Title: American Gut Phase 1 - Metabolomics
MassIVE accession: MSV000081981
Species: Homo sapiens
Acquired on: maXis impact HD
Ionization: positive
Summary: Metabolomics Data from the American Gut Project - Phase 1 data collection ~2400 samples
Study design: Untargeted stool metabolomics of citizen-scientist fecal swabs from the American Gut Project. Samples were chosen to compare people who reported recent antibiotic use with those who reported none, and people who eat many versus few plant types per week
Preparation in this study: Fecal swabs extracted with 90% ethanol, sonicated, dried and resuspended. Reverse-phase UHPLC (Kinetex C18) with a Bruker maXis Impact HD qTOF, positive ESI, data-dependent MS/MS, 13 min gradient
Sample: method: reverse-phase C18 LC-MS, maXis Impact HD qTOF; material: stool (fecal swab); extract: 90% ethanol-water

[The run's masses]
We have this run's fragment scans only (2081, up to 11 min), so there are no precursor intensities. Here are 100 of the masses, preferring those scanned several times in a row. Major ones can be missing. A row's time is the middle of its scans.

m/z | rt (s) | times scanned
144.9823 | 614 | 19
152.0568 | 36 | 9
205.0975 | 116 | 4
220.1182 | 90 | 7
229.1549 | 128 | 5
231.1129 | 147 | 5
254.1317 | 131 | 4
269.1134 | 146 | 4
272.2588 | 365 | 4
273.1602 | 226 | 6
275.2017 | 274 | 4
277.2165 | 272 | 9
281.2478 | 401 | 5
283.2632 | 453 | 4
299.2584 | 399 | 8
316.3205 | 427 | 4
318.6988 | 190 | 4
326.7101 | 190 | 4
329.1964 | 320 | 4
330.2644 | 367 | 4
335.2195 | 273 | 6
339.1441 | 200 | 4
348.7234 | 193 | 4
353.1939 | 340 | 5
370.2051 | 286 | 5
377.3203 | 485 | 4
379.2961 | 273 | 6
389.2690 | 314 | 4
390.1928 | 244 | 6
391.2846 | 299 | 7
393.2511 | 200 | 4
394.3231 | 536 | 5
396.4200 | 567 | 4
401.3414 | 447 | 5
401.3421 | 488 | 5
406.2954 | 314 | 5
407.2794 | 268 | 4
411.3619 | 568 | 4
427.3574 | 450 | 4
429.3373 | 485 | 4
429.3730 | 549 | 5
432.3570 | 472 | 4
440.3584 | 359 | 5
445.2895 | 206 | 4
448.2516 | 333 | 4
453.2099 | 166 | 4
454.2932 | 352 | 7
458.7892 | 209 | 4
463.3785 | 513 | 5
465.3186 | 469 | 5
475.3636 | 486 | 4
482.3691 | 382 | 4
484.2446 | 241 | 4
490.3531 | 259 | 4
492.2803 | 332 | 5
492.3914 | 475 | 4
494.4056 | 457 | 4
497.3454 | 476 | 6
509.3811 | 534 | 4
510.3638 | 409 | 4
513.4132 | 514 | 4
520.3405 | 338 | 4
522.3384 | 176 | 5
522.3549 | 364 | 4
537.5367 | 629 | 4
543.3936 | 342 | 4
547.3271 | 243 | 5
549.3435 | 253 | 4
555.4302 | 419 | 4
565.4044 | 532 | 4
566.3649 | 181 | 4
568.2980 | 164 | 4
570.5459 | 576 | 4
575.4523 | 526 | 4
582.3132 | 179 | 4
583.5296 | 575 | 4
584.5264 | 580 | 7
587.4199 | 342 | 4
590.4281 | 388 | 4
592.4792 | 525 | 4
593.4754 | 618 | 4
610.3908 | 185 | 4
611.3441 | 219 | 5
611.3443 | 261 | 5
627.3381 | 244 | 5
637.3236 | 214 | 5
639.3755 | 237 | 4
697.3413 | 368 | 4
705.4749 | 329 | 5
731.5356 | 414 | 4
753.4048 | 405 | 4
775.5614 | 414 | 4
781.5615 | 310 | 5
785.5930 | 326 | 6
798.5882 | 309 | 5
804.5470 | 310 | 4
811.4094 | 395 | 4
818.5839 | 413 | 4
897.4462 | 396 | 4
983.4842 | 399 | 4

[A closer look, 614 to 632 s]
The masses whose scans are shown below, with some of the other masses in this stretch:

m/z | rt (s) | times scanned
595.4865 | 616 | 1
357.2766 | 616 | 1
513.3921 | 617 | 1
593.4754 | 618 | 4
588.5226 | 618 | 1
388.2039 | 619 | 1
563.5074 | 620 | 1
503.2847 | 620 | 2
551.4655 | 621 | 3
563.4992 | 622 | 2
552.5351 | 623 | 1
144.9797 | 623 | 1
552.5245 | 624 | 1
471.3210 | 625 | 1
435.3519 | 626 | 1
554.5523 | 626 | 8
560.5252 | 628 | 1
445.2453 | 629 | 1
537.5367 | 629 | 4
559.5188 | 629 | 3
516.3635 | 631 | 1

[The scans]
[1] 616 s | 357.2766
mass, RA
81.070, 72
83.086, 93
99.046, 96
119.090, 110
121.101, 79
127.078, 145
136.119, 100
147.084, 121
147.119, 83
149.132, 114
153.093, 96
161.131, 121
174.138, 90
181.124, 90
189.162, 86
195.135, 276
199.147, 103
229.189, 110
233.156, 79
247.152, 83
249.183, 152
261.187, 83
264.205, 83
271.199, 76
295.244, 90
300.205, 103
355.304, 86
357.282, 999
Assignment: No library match. Formula: undetermined. Fragments with one fitting formula: 121.101 C9H13+, 83.086 C6H11+, 81.070 C6H9+.

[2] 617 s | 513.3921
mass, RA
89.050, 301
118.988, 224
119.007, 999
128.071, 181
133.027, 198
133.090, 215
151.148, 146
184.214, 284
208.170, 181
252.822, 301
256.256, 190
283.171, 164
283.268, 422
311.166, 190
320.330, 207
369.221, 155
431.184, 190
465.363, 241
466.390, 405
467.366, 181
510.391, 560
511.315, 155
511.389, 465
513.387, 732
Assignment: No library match. Formula: undetermined. Fragments with one fitting formula: 151.148 C11H19+, 128.071 C6H10NO2+.

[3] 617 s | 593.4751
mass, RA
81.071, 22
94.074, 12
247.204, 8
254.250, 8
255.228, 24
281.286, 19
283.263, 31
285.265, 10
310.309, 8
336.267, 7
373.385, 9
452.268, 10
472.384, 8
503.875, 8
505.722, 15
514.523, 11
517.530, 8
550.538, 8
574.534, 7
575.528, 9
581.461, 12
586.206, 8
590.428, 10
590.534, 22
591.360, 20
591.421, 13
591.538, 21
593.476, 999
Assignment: Best ion formula, uncertain: C36H65O6+. A better scan would help confirm this.

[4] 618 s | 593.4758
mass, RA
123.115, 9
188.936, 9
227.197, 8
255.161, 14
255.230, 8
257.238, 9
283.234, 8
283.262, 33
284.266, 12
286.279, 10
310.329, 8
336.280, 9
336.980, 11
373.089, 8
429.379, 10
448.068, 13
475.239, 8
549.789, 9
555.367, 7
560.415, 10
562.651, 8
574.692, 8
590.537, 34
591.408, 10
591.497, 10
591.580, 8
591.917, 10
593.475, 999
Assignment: Best ion formula, uncertain: C36H65O6+. A better scan would help confirm this.

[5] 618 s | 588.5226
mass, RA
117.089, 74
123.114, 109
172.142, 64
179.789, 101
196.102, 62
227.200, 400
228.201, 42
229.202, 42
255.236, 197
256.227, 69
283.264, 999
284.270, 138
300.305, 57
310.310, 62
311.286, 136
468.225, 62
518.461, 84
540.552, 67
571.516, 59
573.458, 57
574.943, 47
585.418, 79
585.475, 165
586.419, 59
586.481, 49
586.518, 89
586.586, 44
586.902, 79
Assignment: Best ion formula, uncertain: C34H70NO6+. A better scan would help confirm this. Confidence 0.70.
Assigned peaks:
227.200 C14H27O2+
256.227 C15H30NO2+
283.264 C18H35O2+
310.310 C20H40NO+
Chance of each structure for C34H66O6 [M+NH4]+:
hexadecoxycarbonyloxy hexadecyl carbonate, CCCCCCCCCCCCCCCCOC(=O)OOC(=O)OCCCCCCCCCCCCCCCC (0.10)
none of these (0.90)

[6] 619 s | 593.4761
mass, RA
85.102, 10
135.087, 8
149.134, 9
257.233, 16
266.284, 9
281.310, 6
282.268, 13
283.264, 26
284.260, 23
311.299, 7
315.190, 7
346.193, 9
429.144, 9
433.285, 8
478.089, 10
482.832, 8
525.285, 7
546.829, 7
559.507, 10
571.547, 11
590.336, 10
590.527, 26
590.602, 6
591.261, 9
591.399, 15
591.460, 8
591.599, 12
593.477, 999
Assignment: Best ion formula, uncertain: C36H65O6+. A better scan would help confirm this.

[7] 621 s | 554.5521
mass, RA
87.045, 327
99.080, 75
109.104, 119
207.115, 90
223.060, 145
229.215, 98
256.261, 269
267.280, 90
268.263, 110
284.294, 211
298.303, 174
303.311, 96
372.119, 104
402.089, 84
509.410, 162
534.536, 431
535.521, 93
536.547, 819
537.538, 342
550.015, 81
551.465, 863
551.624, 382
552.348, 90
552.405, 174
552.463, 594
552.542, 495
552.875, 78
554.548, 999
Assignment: Best ion formula, uncertain: C35H72NO3+. Much of the strong signal is not assigned to this ion.

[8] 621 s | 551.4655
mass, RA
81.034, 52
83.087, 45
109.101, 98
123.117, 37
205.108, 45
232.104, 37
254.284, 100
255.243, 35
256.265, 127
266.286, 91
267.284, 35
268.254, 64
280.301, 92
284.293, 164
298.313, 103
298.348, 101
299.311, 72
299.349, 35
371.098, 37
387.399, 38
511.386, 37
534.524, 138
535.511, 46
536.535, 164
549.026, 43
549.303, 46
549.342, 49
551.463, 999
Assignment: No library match. Formula: undetermined. Fragments with one fitting formula: 123.117 C9H15+, 109.101 C8H13+, 81.034 C5H5O+.

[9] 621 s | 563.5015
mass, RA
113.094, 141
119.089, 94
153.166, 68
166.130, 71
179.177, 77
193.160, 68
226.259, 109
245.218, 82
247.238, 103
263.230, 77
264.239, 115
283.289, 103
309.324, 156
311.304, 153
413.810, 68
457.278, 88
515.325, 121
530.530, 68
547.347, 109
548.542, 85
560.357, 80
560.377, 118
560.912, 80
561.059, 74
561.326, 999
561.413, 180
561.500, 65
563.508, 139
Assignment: The ion is C36H67O4+. A better scan would help confirm this. Much of the strong signal is not assigned to this ion.

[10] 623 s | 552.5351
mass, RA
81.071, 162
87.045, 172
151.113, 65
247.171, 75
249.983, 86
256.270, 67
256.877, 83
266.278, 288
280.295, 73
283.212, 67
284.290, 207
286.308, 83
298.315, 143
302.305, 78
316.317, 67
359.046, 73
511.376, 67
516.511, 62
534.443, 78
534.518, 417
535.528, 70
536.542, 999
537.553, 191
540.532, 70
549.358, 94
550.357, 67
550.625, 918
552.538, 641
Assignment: The ion is C35H70NO3+.

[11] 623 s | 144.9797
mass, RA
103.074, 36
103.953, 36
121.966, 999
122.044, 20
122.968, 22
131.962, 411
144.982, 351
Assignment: Reads as inorganic or metal-containing ion. Confidence 0.80.

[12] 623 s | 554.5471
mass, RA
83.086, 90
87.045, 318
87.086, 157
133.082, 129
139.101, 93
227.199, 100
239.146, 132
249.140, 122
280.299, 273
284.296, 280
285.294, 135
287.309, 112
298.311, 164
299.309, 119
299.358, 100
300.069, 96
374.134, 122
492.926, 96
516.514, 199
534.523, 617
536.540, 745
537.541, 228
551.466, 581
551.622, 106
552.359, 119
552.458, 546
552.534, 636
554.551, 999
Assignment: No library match. Formula: undetermined. Fragments with one fitting formula: 87.045 C4H7O2+, 83.086 C6H11+.

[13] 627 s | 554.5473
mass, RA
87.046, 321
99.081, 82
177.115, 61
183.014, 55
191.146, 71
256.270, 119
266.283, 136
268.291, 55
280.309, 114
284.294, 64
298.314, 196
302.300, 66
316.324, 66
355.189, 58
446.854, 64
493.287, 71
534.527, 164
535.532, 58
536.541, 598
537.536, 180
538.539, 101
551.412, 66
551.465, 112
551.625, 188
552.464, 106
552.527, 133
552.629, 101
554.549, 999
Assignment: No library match. Formula: undetermined. Fragments with one fitting formula: 99.081 C6H11O+.

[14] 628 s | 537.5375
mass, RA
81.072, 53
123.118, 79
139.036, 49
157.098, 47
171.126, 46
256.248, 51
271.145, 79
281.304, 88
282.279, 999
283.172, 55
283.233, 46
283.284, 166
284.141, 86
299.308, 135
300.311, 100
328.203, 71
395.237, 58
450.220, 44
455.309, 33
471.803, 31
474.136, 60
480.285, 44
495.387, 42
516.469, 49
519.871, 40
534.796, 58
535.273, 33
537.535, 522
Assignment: C34H69N2O2+; most likely C34H68N2O2 as [M+H]+. No structure assigned. A better scan would help confirm this. Confidence 0.91.
Assigned peaks:
157.098 C7H13N2O2+
282.279 C18H36NO+
537.535 precursor
Chance of each structure for C34H68N2O2 [M+H]+:
N-[2-(hexadecanoylamino)ethyl]hexadecanamide, CCCCCCCCCCCCCCCC(=O)NCCNC(=O)CCCCCCCCCCCCCCC (0.45)
none of these (0.55)

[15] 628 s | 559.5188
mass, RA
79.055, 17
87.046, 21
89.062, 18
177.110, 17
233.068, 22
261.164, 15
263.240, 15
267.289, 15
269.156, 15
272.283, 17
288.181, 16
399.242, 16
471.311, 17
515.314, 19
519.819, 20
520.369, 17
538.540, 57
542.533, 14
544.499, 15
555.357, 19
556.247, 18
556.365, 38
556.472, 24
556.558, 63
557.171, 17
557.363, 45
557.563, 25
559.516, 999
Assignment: Comes out with scan 14, and the two masses fit one molecule, C34H68N2O2, as [M+H]+ there and [M+Na]+ here. The ion is then C34H68N2NaO2+.

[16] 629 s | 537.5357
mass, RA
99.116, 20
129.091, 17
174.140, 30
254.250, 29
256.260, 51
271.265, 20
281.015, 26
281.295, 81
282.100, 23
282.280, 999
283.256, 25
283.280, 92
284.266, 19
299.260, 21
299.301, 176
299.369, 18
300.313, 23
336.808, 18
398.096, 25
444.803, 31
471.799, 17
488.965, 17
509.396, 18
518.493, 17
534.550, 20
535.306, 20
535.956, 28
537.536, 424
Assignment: C34H69N2O2+; most likely C34H68N2O2 as [M+H]+. No structure assigned. A better scan would help confirm this. Confidence 0.93.
Assigned peaks:
281.295 C18H37N2+
282.280 C18H36NO+
537.536 precursor
Chance of each structure for C34H68N2O2 [M+H]+:
N-[2-(hexadecanoylamino)ethyl]hexadecanamide, CCCCCCCCCCCCCCCC(=O)NCCNC(=O)CCCCCCCCCCCCCCC (0.45)
none of these (0.55)

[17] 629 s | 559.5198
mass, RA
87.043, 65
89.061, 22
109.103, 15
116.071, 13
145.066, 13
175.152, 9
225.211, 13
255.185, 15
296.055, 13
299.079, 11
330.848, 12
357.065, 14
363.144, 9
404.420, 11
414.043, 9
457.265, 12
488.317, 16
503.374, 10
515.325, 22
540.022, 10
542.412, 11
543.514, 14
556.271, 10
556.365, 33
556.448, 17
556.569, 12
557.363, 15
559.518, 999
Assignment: Comes out with scan 14, and together they fit one molecule, C34H68N2O2, as [M+H]+ there and [M+Na]+ here. The ion is then C34H68N2NaO2+.

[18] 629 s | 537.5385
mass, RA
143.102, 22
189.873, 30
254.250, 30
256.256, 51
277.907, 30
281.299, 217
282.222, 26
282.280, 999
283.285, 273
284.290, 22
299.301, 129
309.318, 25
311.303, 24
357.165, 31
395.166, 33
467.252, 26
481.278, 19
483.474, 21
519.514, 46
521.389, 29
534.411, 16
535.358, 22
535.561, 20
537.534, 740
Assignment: C34H69N2O2+; most likely C34H68N2O2 as [M+H]+. No structure assigned. A better scan would help confirm this. Confidence 0.89.
Assigned peaks:
282.280 C18H36NO+
537.534 precursor
Chance of each structure for C34H68N2O2 [M+H]+:
N-[2-(hexadecanoylamino)ethyl]hexadecanamide, CCCCCCCCCCCCCCCC(=O)NCCNC(=O)CCCCCCCCCCCCCCC (0.41)
none of these (0.59)

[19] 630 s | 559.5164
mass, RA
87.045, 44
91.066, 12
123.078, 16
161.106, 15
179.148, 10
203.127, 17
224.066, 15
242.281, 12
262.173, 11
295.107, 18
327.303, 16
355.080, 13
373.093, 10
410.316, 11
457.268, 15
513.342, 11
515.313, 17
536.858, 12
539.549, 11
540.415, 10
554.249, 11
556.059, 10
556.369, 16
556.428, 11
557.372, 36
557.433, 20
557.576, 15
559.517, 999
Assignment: Elutes with scan 14, and the two masses fit one molecule, C34H68N2O2, as [M+H]+ there and [M+Na]+ here. The ion is then C34H68N2NaO2+.

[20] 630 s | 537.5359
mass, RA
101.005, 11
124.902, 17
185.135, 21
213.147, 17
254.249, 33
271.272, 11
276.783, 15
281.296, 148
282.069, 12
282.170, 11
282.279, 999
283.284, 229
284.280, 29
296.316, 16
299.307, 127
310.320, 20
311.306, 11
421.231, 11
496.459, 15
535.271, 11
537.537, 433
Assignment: C34H69N2O2+; most likely C34H68N2O2 as [M+H]+. No structure assigned. A better scan would help confirm this. Confidence 0.93.
Assigned peaks:
281.296 C18H37N2+
282.279 C18H36NO+
299.307 C18H39N2O+
537.537 precursor
Chance of each structure for C34H68N2O2 [M+H]+:
N-[2-(hexadecanoylamino)ethyl]hexadecanamide, CCCCCCCCCCCCCCCC(=O)NCCNC(=O)CCCCCCCCCCCCCCC (0.45)
none of these (0.55)

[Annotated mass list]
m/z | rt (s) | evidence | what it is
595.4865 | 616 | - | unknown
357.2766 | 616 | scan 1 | unknown
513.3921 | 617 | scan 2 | unknown
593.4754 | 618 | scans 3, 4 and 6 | tentatively C36H65O6+
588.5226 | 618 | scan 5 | tentatively C34H70NO6+
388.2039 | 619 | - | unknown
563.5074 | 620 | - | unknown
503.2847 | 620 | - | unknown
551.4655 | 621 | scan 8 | unknown
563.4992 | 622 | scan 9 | probably C36H67O4+ (the spectrum may be mixed)
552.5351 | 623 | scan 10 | probably C35H70NO3+
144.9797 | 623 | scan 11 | probably an inorganic or metal-containing ion
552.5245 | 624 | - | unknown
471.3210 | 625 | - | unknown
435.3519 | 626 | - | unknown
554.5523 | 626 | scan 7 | tentatively C35H72NO3+ (the spectrum may be mixed)
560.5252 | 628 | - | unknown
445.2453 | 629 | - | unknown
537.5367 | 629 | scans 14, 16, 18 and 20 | probably C34H68N2O2 [M+H]+
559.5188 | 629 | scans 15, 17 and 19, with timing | probably [M+Na]+ of the molecule that gives 537.5367 (C34H68N2O2)
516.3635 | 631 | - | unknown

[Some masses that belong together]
- At 629 s, 2 masses probably come from one molecule, C34H68N2O2: 537.5367 [M+H]+ and 559.5188 [M+Na]+.